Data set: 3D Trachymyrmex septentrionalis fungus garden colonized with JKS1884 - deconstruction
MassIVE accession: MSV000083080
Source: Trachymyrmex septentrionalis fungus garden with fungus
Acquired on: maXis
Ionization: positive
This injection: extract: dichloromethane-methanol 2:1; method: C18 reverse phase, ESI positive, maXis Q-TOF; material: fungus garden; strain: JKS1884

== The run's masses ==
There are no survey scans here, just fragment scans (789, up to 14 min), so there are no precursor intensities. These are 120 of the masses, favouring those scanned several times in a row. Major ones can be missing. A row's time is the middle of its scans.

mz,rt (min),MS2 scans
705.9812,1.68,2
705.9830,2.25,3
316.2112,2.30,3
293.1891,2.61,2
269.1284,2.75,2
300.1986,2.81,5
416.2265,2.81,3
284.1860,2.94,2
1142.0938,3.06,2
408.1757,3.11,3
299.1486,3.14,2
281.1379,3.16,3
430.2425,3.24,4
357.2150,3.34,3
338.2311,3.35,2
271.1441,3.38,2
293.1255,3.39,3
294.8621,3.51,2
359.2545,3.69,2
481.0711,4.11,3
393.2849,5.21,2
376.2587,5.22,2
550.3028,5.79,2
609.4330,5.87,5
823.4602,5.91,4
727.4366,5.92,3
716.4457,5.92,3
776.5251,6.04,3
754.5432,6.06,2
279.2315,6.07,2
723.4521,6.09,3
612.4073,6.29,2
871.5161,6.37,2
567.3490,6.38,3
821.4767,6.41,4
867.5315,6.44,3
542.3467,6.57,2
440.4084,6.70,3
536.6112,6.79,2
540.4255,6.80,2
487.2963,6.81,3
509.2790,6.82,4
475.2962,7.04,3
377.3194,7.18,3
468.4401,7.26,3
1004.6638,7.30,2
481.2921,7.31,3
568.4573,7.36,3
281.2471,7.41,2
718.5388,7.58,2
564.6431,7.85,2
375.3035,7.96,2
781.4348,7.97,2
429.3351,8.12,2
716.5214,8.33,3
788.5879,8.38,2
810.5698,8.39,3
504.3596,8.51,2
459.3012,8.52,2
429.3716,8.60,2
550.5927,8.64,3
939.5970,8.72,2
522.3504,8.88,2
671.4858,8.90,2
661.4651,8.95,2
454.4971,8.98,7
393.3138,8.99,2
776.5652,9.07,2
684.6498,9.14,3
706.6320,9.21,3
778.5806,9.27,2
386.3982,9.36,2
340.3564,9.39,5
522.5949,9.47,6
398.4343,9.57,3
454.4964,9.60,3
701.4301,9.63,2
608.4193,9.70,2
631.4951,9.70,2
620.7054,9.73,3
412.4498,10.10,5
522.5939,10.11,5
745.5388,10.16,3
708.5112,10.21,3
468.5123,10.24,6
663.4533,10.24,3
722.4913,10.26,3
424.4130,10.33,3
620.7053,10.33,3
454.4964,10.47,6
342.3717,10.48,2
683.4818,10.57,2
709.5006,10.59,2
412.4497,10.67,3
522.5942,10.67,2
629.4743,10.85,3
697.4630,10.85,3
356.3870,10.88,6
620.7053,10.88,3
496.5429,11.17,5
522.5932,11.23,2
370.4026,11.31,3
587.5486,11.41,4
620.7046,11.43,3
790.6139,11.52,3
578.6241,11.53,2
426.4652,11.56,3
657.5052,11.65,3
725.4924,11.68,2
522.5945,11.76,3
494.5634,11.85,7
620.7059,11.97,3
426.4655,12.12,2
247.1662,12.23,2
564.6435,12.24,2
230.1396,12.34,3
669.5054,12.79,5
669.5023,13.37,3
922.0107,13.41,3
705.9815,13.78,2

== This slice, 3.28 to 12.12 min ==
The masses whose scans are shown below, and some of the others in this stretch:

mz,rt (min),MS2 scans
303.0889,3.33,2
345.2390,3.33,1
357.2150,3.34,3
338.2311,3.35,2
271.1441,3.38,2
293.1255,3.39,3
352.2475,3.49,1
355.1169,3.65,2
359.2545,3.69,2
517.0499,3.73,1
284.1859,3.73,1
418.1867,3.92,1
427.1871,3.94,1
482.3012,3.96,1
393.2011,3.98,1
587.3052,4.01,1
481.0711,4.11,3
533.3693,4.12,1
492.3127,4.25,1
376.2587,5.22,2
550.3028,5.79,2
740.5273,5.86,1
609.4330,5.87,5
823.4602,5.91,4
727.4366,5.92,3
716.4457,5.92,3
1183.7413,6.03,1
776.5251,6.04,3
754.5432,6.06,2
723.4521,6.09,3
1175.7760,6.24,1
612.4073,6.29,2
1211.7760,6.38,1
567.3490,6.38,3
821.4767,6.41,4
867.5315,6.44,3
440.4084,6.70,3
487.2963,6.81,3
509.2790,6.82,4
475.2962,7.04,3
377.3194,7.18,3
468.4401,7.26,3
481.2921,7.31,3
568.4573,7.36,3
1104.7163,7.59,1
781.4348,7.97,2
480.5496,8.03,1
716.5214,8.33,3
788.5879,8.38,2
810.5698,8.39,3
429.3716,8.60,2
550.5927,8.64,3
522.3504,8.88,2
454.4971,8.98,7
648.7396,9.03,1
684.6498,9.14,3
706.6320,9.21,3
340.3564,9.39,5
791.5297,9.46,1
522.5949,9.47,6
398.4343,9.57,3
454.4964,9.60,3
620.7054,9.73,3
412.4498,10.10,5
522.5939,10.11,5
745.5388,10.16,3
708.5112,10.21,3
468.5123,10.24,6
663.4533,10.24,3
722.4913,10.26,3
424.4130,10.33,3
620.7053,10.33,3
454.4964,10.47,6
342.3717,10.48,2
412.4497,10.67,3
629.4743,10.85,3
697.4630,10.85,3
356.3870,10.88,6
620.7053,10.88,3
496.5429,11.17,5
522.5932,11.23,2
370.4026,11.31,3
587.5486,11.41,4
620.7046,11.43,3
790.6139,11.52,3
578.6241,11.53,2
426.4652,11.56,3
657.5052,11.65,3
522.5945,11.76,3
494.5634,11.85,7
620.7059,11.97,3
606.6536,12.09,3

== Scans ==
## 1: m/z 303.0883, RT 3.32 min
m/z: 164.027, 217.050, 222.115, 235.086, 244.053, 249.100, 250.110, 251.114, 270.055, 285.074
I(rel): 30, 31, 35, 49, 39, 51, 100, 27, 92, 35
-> Unknown.

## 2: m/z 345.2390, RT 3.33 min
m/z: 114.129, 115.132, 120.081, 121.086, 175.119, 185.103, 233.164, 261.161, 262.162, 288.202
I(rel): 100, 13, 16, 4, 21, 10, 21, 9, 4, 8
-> Formula candidates: C17H33N2O5+ 0.09. Small ions: 120.081 C8H10N+, 114.129 C7H16N+.

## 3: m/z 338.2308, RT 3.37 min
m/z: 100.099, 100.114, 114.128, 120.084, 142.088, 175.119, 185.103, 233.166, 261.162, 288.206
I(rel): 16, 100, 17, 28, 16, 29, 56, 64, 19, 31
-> Small ions: 114.128 C7H16N+.

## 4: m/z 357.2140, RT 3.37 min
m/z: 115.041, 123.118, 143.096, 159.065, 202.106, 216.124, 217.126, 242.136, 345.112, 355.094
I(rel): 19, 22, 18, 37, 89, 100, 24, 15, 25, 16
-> Probably not a sample metabolite as such: magnesium adduct ion, MgC17H34N2O2Cl+. Estimated probability 0.51.

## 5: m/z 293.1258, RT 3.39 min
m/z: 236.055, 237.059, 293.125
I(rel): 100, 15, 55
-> [M+Na]+ of C16H18N2O2, probably Quinolactacin A, CCC(C)C1N=C(O)c2c1n(C)c1ccccc1c2=O. Estimated probability 0.74.
Annotated peaks: 293.125 precursor | 236.055 C12H9N2NaO2+•
Possible structures for C16H18N2O2 [M+Na]+ (probability): Quinolactacin A, CCC(C)C1N=C(O)c2c1n(C)c1ccccc1c2=O 0.74 | Quinolactacin E, CC(C)CC1NC(=O)c2c1n(C)c1ccccc1c2=O 0.04 | none of these 0.22

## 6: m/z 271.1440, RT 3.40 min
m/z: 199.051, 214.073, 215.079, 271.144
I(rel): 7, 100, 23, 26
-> Appears at about the same time as scan 5, and the two masses fit one molecule, C16H18N2O2, as [M+Na]+ there and [M+H]+ here. [M+H]+ of Quinolactacin A (C16H18N2O2); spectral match. CCC(C)C1NC(=O)c2c1n(C)c1ccccc1c2=O.
Annotated peaks: 271.144 precursor | 214.073 C12H10N2O2+• | 199.051 C11H7N2O2+ (C5H12 lost)

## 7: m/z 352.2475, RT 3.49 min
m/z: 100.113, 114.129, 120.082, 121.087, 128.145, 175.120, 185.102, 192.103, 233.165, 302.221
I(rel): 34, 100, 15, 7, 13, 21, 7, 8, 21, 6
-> Ion formula probably C20H34NO4+. This scan alone may not settle the call. Estimated probability 0.68.
Annotated peaks: 192.103 C11H14NO2+

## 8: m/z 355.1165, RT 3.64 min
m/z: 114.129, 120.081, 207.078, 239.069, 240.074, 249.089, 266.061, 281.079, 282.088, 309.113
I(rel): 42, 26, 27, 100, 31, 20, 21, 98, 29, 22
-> Precursor loses CH2O2 to 309.113. Small ions: 120.081 C8H10N+, 114.129 C7H16N+.

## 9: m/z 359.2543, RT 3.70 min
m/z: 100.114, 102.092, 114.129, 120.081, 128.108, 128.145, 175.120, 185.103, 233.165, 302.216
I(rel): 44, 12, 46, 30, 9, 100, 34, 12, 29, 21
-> Small ions: 128.145 C8H18N+, 128.108 C7H14NO+, 120.081 C8H10N+, 114.129 C7H16N+, 102.092 C5H12NO+.

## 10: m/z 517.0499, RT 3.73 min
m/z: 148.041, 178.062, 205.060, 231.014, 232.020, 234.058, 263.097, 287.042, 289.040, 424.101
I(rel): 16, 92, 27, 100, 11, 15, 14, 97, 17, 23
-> Likely formula C20H21ClN2O8S2 ([M+H]+, ion C20H22ClN2O8S2+). Estimated probability 0.80.
Annotated peaks: 234.058 C12H12NO2S+ | 178.062 C10H10O3+•
Possible structures for C20H21ClN2O8S2 [M+H]+ (probability): COc1ccc(C2SSC34CC5(O)C(Cl)C=CC(O)C5ON3C(=O)C2NC4=O)c(O)c1OC 0.41 | COc1cc(C2SSC34CC5(O)C(Cl)C=CC(O)C5ON3C(=O)C2NC4=O)cc(O)c1OC 0.07 | COc1cc(OC)c(O)c(C2SSC34CC5(O)C(Cl)C=CC(O)C5ON3C(=O)C2NC4=O)c1 0.06 | none of these 0.46

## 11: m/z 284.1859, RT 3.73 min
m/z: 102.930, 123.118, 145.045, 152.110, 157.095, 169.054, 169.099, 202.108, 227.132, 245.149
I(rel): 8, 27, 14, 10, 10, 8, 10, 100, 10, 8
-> Ion formula probably C15H26NO4+. Estimated probability 0.61.
Annotated peaks: 202.108 C9H16NO4+ (C6H10 lost) | 123.118 C9H15+

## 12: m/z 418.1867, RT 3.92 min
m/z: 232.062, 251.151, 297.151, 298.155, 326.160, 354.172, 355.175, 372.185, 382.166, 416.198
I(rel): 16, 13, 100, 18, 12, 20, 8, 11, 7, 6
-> The ion is C22H28NO7+. This scan alone may not settle the call.

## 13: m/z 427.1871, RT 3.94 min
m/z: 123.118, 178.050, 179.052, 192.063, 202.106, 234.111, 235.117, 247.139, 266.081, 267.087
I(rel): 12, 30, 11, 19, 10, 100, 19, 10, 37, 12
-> No confident match or formula.

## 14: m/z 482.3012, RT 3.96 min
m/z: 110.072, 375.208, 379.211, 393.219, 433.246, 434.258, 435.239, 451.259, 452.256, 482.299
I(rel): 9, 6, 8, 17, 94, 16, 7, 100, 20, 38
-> Ion formula probably C28H40N3O4+. Estimated probability 0.58.
Annotated peaks: 482.299 precursor | 452.256 C26H34N3O4+ (C2H6 lost) | 451.259 C27H35N2O4+ (CH5N lost) | 434.258 C27H34N2O3+• | 393.219 C24H29N2O3+ (C4H11NO lost) | 110.072 C5H8N3+
Possible structures for C28H39N3O4 [M+H]+ (probability): Citrinadin B, CNC12CN3C(C)CCCC3CC1(O)C(C)(C)C1(C2)C(=O)Nc2c(C(=O)C3OC3(C)C)cccc21 0.33 | none of these 0.67

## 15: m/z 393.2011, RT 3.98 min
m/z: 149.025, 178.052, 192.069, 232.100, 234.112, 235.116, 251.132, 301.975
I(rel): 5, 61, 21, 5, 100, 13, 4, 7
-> Ion formula probably C20H29N2O6+. Estimated probability 0.66.
Annotated peaks: 234.112 C13H16NO3+ | 192.069 C13H8N2+•

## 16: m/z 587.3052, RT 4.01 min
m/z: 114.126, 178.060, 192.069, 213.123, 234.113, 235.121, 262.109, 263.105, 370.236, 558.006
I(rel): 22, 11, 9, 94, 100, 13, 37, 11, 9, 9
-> Likely formula C30H42N4O8 ([M+H]+, ion C30H43N4O8+). This ion alone may not settle the call. Estimated probability 0.77.
Annotated peaks: 263.105 C16H13N3O+• | 262.109 C14H16NO4+ | 235.121 C13H17NO3+• | 234.113 C13H16NO3+ | 213.123 C10H17N2O3+

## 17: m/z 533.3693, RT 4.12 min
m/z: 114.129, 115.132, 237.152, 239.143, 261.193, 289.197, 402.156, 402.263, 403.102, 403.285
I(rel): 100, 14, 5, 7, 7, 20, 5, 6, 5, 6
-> Ion formula probably C29H49N4O5+. Estimated probability 0.68.
Annotated peaks: 402.263 C24H36NO4+ | 261.193 C11H25N4O3+ | 239.143 C17H19O+ | 114.129 C7H16N+

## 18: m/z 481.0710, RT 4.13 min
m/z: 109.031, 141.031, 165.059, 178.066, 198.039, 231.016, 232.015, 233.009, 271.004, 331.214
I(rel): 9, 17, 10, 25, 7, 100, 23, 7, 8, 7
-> Likely formula C20H20N2O8S2 ([M+H]+, ion C20H21N2O8S2+). This scan alone may not settle the call. Estimated probability 0.75.
Annotated peaks: 231.016 C9H11O3S2+ | 198.039 C8H8NO5+ | 109.031 C3H9O2S+
Possible structures for C20H20N2O8S2 [M+H]+ (probability): Gliovirin, COc1ccc(C2SSC34CC56OC5C=CC(O)C6ON3C(=O)C2NC4=O)c(O)c1OC 0.13 | COc1ccc(C2SC3NC(=O)C4(CC56OC5C=CC(O)C6ON4C3=O)S2)c(O)c1OC 0.04 | none of these 0.83

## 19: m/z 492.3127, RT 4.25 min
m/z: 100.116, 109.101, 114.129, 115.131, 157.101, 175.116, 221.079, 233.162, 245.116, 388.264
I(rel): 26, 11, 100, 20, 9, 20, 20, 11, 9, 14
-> Small ions: 157.101 C12H13+, 109.101 C8H13+.

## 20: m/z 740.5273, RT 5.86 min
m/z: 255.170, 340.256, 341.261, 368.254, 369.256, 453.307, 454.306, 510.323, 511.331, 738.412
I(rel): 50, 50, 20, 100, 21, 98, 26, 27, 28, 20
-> Likely formula C37H69N7O8 ([M+H]+, ion C37H70N7O8+). Estimated probability 0.87.
Annotated peaks: 510.323 C20H44N7O8+ | 454.306 C24H42N2O6+• | 453.307 C23H41N4O5+ | 340.256 C13H34N5O5+ | 255.170 C13H23N2O3+

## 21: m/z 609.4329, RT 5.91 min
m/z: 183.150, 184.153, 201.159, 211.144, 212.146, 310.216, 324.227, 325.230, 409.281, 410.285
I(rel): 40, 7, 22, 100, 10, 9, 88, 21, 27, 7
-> Likely formula C31H56N6O6 ([M+H]+, ion C31H57N6O6+). Estimated probability 0.82.
Annotated peaks: 409.281 C21H37N4O4+ | 211.144 C11H19N2O2+ | 183.150 C10H19N2O+
Possible structures for C31H56N6O6 [M+H]+ (probability): CCC(C)C(NC(=O)C1CCCN1)C(=O)NC(CC(C)C)C(=O)NC(C)(C)C(=O)N1CCCC1C(=O)NC(CO)C(C)C 0.13 | none of these 0.87

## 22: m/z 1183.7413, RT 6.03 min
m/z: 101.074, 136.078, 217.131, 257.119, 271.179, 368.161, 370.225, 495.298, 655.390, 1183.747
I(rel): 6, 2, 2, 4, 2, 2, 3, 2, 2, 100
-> The ion is C57H100N12NaO13+. This ion alone may not settle the call. Estimated probability 0.90.
Annotated peaks: 1183.747 precursor | 271.179 C15H24N2NaO+

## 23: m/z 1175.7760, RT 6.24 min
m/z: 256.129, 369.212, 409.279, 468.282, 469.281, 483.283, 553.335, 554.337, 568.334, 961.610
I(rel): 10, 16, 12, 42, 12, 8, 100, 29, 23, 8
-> Ion formula probably C58H103N12O13+. Some main peaks are unassigned, so the spectrum may be mixed.

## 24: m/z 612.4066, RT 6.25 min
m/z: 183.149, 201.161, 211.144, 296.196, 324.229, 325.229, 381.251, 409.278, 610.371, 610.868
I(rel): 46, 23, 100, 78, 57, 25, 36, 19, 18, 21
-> Ion formula probably C29H54N7O7+. This scan alone may not settle the call. Estimated probability 0.67.
Annotated peaks: 409.278 C16H37N6O6+ | 381.251 C19H33N4O4+ | 325.229 C21H29N2O+ | 324.229 C17H30N3O3+ | 211.144 C11H19N2O2+ | 201.161 C10H21N2O2+ | 183.149 C10H19N2O+

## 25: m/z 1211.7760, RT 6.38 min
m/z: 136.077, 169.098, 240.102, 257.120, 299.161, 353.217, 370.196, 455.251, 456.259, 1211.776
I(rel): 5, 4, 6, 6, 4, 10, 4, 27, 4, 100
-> Ion formula probably C59H104N12NaO13+. This ion alone may not settle the call. Estimated probability 0.71.
Annotated peaks: 1211.776 precursor | 240.102 C15H14NO2+ | 169.098 C8H13N2O2+

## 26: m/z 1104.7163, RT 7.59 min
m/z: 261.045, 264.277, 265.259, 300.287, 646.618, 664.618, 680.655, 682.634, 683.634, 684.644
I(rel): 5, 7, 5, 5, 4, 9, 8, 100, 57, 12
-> Tentatively MIPC-D (C24), CCCCCCCCCCCCCCCCCCCCCC(O)C(O)C(=O)NC(COP(=O)(O)OC1C(O)C(O)C(O)C(O)C1OC1OC(CO)C(O)C(O)C1O)C(O)C(O)CCCCCCCCCCCCCC or a related isomer (C54H106NO19P, [M+H]+). Estimated probability 0.52.
Annotated peaks: 684.644 C42H87NO3P+ | 682.634 C42H84NO5+ | 680.655 C43H86NO4+ | 261.045 C6H13O11+
Possible structures for C54H106NO19P [M+H]+ (probability): MIPC-D (C24), CCCCCCCCCCCCCCCCCCCCCC(O)C(O)C(=O)NC(COP(=O)(O)OC1C(O)C(O)C(O)C(O)C1OC1OC(CO)C(O)C(O)C1O)C(O)C(O)CCCCCCCCCCCCCC 0.16 | none of these 0.84

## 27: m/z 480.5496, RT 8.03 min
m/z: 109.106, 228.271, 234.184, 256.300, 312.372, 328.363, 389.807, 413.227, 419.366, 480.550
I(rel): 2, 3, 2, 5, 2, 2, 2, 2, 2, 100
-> Ion formula probably C33H70N+.

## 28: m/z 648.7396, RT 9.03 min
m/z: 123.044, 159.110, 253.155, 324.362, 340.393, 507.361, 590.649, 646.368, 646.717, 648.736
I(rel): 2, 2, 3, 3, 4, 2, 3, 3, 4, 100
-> Ion formula probably C45H94N+. This scan alone may not settle the call.

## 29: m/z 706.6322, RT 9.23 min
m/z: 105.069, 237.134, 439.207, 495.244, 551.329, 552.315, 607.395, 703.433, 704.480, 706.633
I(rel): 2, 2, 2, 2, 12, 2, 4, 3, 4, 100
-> The ion is C42H85NNaO5+. This ion alone may not settle the call.

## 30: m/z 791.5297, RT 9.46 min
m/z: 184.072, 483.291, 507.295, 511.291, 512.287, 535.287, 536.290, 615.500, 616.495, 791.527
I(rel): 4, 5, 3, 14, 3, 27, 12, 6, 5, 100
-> Precursor loses C6H8O6 to 615.500.

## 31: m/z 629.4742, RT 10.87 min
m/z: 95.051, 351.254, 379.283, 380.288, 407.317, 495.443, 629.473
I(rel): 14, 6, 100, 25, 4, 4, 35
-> Ion formula probably C37H66NaO6+.
Annotated peaks: 629.473 precursor | 495.443 C31H59O4+ | 407.317 C25H43O4+ | 351.254 C21H35O4+

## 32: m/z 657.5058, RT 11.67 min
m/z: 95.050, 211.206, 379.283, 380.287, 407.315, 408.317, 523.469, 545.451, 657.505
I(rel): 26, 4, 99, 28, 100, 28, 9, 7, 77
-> Ion formula probably C39H70NaO6+.
Annotated peaks: 657.505 precursor | 523.469 C31H64NaO4+ | 211.206 C14H27O+

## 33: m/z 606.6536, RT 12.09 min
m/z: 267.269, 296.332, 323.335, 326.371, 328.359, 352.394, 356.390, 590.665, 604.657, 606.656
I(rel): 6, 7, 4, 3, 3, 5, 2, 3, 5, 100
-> Formula candidates: C41H84NO+ 0.25.

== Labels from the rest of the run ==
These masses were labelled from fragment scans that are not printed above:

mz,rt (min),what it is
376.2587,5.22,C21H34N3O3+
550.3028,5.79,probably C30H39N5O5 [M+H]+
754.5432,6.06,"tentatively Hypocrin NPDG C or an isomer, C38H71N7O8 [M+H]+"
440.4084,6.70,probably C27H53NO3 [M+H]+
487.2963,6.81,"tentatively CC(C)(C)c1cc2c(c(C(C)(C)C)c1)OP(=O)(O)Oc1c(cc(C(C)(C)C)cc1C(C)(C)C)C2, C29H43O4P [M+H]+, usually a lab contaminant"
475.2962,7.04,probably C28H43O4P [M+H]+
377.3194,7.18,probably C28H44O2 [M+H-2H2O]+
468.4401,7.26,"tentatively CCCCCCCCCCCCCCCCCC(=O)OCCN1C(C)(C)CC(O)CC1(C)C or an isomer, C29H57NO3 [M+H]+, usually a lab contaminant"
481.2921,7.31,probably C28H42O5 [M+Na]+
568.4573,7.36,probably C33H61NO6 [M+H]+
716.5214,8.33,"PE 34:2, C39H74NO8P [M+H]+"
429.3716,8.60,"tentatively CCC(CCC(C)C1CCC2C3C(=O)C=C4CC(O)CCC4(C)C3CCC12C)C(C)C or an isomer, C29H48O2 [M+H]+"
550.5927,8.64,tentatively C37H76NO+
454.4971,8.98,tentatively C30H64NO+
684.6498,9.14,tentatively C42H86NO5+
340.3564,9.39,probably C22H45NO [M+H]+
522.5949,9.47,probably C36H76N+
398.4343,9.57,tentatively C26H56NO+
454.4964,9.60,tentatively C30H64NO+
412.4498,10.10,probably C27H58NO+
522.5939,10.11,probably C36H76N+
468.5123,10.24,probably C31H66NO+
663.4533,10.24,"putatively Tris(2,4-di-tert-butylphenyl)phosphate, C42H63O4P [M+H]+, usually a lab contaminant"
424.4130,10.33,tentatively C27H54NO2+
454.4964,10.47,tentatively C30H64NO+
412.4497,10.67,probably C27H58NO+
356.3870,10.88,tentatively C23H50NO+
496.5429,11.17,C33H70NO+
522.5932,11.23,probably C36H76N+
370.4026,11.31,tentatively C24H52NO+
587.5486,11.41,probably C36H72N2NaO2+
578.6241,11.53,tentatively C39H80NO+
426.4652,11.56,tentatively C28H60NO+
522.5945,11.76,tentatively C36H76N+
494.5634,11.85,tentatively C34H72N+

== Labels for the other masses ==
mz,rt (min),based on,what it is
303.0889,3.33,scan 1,unknown
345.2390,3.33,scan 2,unknown
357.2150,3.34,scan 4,probably a magnesium adduct ion
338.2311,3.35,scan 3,unknown
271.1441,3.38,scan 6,"putatively Quinolactacin A, C16H18N2O2 [M+H]+"
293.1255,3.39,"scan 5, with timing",probably [M+Na]+ of the molecule that gives 271.1441 (putatively Quinolactacin A)
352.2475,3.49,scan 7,tentatively C20H34NO4+
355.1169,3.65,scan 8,unknown
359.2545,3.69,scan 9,unknown
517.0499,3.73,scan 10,probably C20H21ClN2O8S2 [M+H]+
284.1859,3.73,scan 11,tentatively C15H26NO4+
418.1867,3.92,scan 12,probably C22H28NO7+
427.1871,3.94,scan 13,unknown
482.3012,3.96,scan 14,tentatively C28H40N3O4+
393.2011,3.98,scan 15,tentatively C20H29N2O6+
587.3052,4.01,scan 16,probably C30H42N4O8 [M+H]+
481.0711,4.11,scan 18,probably C20H20N2O8S2 [M+H]+
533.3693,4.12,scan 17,tentatively C29H49N4O5+
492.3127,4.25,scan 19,unknown
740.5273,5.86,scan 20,probably C37H69N7O8 [M+H]+
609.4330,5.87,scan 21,probably C31H56N6O6 [M+H]+
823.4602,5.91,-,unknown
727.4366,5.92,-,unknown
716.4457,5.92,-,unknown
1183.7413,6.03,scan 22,probably C57H100N12NaO13+
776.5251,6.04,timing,probably [M+Na]+ of the molecule that gives 754.5432 (tentatively Hypocrin NPDG C or an isomer)
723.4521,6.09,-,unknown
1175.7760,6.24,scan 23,tentatively C58H103N12O13+ (the spectrum may be mixed)
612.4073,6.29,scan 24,tentatively C29H54N7O7+
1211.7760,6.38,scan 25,tentatively C59H104N12NaO13+
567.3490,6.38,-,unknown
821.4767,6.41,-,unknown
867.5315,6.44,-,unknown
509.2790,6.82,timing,"probably [M+Na]+ of the molecule that gives 487.2963 (C29H43O4P), usually a lab contaminant"
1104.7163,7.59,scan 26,"tentatively MIPC-D (C24) or an isomer, C54H106NO19P [M+H]+"
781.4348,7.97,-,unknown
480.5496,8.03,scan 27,tentatively C33H70N+
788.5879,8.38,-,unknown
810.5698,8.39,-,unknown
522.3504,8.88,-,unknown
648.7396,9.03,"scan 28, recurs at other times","tentatively C45H94N+ (perhaps background, or a peak's tail)"
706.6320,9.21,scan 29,probably C42H85NNaO5+
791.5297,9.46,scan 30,unknown
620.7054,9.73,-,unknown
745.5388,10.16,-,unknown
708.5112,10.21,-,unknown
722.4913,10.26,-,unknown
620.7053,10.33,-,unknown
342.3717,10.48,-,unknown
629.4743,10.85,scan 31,tentatively C37H66NaO6+
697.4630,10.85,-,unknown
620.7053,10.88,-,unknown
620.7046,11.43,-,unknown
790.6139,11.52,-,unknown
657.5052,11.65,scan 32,tentatively C39H70NaO6+
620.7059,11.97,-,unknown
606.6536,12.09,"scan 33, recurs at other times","unknown (perhaps background, or a peak's tail)"

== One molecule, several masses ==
- At 3.38 min, 2 masses probably come from one molecule, putatively Quinolactacin A (C16H18N2O2): 271.1441 [M+H]+ and 293.1255 [M+Na]+.
- At 6.06 min, 2 masses probably come from one molecule, tentatively Hypocrin NPDG C or an isomer (C38H71N7O8): 754.5432 [M+H]+ and 776.5251 [M+Na]+.
- At 6.81 min, 2 masses probably come from one molecule, tentatively CC(C)(C)c1cc2c(c(C(C)(C)C)c1)OP(=O)(O)Oc1c(cc(C(C)(C)C)cc1C(C)(C)C)C2 (C29H43O4P), usually a lab contaminant: 487.2963 [M+H]+ and 509.2790 [M+Na]+.